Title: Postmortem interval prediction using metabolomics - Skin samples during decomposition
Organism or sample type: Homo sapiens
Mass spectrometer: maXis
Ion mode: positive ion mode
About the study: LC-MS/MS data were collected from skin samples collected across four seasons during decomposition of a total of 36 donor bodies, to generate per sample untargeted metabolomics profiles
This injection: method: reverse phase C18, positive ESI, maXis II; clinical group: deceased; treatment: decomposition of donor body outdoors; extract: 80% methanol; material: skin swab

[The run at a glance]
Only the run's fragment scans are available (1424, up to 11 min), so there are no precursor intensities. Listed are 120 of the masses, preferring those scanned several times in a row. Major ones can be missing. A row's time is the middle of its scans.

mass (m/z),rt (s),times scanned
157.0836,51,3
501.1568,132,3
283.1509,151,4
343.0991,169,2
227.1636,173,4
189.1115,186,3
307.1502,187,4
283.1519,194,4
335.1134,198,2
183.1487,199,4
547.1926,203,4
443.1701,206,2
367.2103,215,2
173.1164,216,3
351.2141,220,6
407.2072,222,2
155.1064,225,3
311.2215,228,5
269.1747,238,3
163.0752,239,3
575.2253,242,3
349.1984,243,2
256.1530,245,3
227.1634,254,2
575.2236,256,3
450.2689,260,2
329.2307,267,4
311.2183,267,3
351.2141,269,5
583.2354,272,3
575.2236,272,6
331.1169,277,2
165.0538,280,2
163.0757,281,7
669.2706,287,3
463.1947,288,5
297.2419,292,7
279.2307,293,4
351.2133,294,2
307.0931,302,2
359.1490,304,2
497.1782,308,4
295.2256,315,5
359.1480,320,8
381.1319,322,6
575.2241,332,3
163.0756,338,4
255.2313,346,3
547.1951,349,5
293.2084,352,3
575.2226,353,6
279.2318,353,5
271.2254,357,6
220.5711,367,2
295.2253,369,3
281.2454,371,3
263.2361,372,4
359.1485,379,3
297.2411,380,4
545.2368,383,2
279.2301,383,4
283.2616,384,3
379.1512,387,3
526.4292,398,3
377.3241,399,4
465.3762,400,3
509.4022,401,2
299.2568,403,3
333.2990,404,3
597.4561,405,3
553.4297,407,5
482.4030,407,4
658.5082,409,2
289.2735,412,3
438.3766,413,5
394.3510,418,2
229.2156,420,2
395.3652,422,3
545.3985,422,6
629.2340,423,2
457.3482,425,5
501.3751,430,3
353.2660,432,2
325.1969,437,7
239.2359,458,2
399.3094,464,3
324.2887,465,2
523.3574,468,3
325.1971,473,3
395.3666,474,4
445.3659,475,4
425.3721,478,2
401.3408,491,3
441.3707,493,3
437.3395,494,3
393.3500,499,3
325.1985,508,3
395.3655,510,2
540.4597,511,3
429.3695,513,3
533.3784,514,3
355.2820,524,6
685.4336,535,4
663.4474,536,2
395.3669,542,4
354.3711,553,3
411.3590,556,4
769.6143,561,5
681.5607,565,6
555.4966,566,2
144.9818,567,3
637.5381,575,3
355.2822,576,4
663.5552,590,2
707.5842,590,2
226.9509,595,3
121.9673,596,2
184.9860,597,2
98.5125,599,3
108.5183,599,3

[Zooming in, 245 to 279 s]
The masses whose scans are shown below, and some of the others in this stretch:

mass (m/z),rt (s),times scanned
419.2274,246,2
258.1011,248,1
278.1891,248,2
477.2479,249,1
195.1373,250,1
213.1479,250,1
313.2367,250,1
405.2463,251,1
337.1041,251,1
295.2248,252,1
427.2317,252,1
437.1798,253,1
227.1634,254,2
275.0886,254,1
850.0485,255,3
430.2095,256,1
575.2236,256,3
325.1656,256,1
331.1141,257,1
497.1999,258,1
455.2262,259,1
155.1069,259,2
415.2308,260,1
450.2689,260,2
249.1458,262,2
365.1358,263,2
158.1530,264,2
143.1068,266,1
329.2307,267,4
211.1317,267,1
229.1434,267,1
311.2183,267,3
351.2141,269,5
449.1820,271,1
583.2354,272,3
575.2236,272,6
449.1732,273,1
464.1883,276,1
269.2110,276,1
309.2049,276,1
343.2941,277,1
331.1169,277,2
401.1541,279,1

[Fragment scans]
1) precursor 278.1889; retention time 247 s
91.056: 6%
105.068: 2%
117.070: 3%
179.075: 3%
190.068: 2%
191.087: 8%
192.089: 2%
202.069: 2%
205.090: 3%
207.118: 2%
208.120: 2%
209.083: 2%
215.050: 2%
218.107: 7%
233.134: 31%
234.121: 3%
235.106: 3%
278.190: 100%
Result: Composition C20H24N+; not identified further.
Assigned peaks: m/z 105.068 C8H9+; m/z 117.070 C9H9+; m/z 191.087 C15H11+; m/z 207.118 C16H15+; m/z 233.134 C18H17+; m/z 278.190 precursor

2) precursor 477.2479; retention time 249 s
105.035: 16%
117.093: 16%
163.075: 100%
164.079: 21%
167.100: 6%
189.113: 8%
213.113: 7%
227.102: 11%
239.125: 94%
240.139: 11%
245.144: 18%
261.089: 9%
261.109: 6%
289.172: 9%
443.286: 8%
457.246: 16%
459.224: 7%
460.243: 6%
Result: Composition C26H37O8+; not identified further. This ion alone may not settle the call. Some main peaks are unassigned, so the spectrum may be mixed.

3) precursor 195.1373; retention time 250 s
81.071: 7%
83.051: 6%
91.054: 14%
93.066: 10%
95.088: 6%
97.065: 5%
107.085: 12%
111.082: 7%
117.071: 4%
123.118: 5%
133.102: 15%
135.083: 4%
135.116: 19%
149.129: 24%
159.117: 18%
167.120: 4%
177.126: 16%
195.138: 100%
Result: Composition C12H19O2+; not identified further.
Assigned peaks: m/z 81.071 C6H9+; m/z 83.051 C5H7O+; m/z 91.054 C7H7+; m/z 97.065 C6H9O+; m/z 107.085 C8H11+; m/z 111.082 C7H11O+; m/z 117.071 C9H9+; m/z 123.118 C9H15+; m/z 133.102 C10H13+; m/z 135.116 C10H15+; m/z 159.117 C12H15+; m/z 177.126 C12H17O+; m/z 195.138 precursor

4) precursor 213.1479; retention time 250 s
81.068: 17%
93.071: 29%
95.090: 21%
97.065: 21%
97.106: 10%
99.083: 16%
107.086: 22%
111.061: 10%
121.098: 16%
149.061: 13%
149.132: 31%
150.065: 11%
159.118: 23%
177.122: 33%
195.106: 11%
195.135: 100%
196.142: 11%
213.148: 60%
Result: Composition C12H21O3+; not identified further. This scan alone may not settle the call.

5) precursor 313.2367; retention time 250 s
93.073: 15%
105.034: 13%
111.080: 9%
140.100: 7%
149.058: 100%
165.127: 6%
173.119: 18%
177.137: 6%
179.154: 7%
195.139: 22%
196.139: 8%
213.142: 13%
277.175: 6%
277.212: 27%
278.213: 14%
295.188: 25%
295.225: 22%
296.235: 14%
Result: Best ion formula, uncertain: C18H33O4+.
Assigned peaks: m/z 105.034 C7H5O+; m/z 111.080 C7H11O+; m/z 149.058 C9H9O2+; m/z 165.127 C11H17O+; m/z 173.119 C9H17O3+; m/z 195.139 C12H19O2+; m/z 295.225 C18H31O3+

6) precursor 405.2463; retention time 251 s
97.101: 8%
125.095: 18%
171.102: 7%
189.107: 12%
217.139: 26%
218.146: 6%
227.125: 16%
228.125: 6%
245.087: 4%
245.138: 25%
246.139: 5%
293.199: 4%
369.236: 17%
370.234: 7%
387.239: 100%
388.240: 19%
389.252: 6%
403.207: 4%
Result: Best ion formula, uncertain: C20H37O8+.
Assigned peaks: m/z 97.101 C7H13+; m/z 125.095 C8H13O+; m/z 171.102 C9H15O3+; m/z 245.138 C12H21O5+; m/z 387.239 C20H35O7+

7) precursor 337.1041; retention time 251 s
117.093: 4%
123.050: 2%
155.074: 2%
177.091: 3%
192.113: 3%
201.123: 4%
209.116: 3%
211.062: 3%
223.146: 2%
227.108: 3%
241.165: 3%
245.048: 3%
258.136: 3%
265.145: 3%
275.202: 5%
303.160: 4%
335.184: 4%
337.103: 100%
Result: Composition C18H18NaO5+; not identified further. This ion alone may not settle the call.

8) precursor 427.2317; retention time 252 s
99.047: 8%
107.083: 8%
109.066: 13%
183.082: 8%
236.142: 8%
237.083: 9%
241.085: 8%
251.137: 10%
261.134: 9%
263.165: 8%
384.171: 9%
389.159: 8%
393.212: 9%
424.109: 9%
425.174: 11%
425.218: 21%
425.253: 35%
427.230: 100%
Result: Composition C20H36NaO8+; not identified further. This ion alone may not settle the call.

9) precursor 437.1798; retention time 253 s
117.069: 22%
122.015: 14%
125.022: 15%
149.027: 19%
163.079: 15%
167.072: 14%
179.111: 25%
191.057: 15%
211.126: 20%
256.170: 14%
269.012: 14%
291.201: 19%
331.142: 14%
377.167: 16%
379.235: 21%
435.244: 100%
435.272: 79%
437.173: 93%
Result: Best ion formula, uncertain: C20H30NaO9+. This scan alone may not settle the call. Some main peaks are unassigned, so the spectrum may be mixed.

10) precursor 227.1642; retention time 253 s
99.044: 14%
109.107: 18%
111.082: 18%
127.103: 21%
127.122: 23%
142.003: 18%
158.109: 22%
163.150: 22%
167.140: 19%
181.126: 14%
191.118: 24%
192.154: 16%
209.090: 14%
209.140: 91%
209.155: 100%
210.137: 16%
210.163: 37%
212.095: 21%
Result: Best ion formula, uncertain: C13H23O3+. Some main peaks are unassigned, so the spectrum may be mixed.

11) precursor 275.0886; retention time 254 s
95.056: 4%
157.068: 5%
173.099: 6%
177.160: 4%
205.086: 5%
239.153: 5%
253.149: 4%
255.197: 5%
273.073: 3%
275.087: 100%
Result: Composition C13H16NaO5+; not identified further. This ion alone may not settle the call.

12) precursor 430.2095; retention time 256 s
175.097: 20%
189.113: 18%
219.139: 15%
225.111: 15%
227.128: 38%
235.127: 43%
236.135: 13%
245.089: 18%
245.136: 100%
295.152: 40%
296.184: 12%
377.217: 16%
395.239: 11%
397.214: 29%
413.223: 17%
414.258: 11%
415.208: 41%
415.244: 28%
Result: Neutral losses: C8H13NO5 to 227.128. No formula scored well. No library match.

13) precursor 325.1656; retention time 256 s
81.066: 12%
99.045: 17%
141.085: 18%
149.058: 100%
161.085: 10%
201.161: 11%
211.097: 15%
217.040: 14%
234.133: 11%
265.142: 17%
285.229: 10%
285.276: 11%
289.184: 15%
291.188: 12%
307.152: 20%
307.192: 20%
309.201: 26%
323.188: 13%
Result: No formula scored well. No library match.

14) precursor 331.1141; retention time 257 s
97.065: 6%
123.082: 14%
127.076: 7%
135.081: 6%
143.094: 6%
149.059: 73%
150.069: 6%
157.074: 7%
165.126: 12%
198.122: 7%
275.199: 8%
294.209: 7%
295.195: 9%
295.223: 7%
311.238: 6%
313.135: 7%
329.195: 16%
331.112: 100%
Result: By mass alone: 123.082 C8H11O+. No formula scored well. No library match.

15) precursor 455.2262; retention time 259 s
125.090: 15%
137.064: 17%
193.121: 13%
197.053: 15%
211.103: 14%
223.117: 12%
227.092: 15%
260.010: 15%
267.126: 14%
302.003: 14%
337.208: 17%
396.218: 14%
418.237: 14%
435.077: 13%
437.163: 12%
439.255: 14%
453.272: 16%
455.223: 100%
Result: Best ion formula, uncertain: C21H36NaO9+. This ion alone may not settle the call. Some main peaks are unassigned, so the spectrum may be mixed.

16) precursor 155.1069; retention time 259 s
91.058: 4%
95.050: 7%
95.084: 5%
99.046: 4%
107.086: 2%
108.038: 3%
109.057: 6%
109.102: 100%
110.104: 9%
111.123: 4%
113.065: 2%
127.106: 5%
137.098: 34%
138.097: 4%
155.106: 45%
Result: C9H15O2+; most likely C9H14O2 as [M+H]+. No structure assigned.
Structure candidates for C9H14O2 [M+H]+, most likely first: 2-nonen-4-olide, CCCCCC1C=CC(=O)O1, p=0.43; 2-butan-2-yl-2,3-dihydropyran-6-one, CCC(C)C1CC=CC(=O)O1, p=0.05; 2-butyl-3-methyl-2H-furan-5-one, CCCCC1OC(=O)C=C1C, p=0.03; something else, p=0.49
Assigned peaks: m/z 95.050 C6H7O+; m/z 95.084 C7H11+; m/z 109.102 C8H13+; m/z 137.098 C9H13O+; m/z 155.106 precursor

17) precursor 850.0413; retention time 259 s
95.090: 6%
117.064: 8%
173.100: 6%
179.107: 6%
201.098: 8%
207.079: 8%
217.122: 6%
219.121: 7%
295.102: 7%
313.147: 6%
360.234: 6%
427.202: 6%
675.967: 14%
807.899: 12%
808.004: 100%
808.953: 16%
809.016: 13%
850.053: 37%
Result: Neutral losses: C3H6 to 808.004. By mass alone: 117.064 C4H9N2O2+. No formula scored well. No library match.

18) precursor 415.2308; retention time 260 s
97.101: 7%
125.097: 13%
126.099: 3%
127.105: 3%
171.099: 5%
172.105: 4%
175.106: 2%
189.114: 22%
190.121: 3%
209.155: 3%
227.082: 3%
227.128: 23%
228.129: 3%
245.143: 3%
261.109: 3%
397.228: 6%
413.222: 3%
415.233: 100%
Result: Best ion formula, uncertain: C21H35O8+. Possibly formed in the source.
Assigned peaks: m/z 97.101 C7H13+; m/z 125.097 C8H13O+; m/z 189.114 C9H17O4+; m/z 209.155 C13H21O2+; m/z 227.128 C12H19O4+; m/z 415.233 precursor

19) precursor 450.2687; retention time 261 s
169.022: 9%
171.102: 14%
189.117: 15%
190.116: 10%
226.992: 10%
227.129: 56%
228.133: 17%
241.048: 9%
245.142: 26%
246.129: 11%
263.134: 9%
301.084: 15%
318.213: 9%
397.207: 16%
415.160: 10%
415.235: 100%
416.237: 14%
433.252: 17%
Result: Best ion formula, uncertain: C21H40NO9+.
Assigned peaks: m/z 171.102 C9H15O3+; m/z 227.129 C12H19O4+; m/z 246.129 C18H16N+; m/z 415.235 C21H35O8+

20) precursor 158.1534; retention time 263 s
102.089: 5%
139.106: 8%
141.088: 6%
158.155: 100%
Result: Best ion formula, uncertain: C9H20NO+.

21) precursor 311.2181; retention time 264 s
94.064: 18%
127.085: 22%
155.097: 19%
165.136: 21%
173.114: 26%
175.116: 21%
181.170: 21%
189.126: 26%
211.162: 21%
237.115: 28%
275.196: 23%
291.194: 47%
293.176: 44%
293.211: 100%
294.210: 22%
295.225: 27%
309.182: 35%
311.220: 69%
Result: Composition C18H31O4+; not identified further. This scan alone may not settle the call. Some main peaks are unassigned, so the spectrum may be mixed.

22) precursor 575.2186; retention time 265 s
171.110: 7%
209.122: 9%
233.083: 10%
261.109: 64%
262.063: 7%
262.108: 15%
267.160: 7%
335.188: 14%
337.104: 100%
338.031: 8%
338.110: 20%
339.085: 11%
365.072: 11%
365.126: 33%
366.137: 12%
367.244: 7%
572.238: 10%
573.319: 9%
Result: Best ion formula, uncertain: C31H36NaO9+. This scan alone may not settle the call.
Assigned peaks: m/z 233.083 C13H13O4+; m/z 335.188 C19H27O5+; m/z 365.126 C18H21O8+; m/z 367.244 C28H31+

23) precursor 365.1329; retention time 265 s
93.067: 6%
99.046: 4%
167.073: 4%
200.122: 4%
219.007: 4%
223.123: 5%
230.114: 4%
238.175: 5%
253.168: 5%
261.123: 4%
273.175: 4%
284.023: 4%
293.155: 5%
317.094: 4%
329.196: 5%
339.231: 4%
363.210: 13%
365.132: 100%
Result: Best ion formula, uncertain: C20H22NaO5+. This ion alone may not settle the call.

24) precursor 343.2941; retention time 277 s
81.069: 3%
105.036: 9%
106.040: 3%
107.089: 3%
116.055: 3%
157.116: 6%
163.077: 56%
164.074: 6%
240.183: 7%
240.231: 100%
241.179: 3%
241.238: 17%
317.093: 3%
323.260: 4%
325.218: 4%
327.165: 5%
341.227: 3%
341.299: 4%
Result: Composition C19H39N2O3+; not identified further. Class: Carboxylic acids and derivatives.
Assigned peaks: m/z 163.077 C10H11O2+; m/z 240.231 C15H30NO+

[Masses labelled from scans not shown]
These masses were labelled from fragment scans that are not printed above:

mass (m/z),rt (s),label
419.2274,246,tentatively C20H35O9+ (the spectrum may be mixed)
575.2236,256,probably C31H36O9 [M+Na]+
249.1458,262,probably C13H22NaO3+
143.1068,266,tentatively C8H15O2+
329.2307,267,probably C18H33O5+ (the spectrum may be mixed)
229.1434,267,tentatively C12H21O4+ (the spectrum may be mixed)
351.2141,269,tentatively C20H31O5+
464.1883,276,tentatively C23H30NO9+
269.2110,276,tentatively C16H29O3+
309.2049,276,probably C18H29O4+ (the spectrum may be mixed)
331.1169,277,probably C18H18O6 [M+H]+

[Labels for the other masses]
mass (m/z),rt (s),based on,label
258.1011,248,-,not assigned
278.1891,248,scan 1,C20H24N+
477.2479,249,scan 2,probably C26H37O8+ (the spectrum may be mixed)
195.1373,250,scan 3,C12H19O2+
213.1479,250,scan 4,probably C12H21O3+
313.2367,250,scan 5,tentatively C18H33O4+
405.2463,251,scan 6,tentatively C20H37O8+
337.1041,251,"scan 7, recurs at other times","probably C18H18NaO5+ (perhaps background, or a peak's tail)"
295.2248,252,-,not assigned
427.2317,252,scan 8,probably C20H36NaO8+
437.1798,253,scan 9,tentatively C20H30NaO9+ (the spectrum may be mixed)
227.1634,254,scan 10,tentatively C13H23O3+ (the spectrum may be mixed)
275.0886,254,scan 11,probably C13H16NaO5+
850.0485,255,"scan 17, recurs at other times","not assigned (perhaps background, or a peak's tail)"
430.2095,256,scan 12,not assigned
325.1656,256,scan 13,not assigned
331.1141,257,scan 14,not assigned
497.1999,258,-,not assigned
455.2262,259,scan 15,tentatively C21H36NaO9+ (the spectrum may be mixed)
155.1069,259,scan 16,probably C9H14O2 [M+H]+
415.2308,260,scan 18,tentatively C21H35O8+
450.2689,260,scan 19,tentatively C21H40NO9+
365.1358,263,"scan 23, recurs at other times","tentatively C20H22NaO5+ (perhaps background, or a peak's tail)"
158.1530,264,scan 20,tentatively C9H20NO+
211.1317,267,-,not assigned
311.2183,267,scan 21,probably C18H31O4+ (the spectrum may be mixed)
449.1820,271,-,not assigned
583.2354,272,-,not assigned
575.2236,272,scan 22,tentatively C31H36NaO9+
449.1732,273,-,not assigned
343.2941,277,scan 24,C19H39N2O3+
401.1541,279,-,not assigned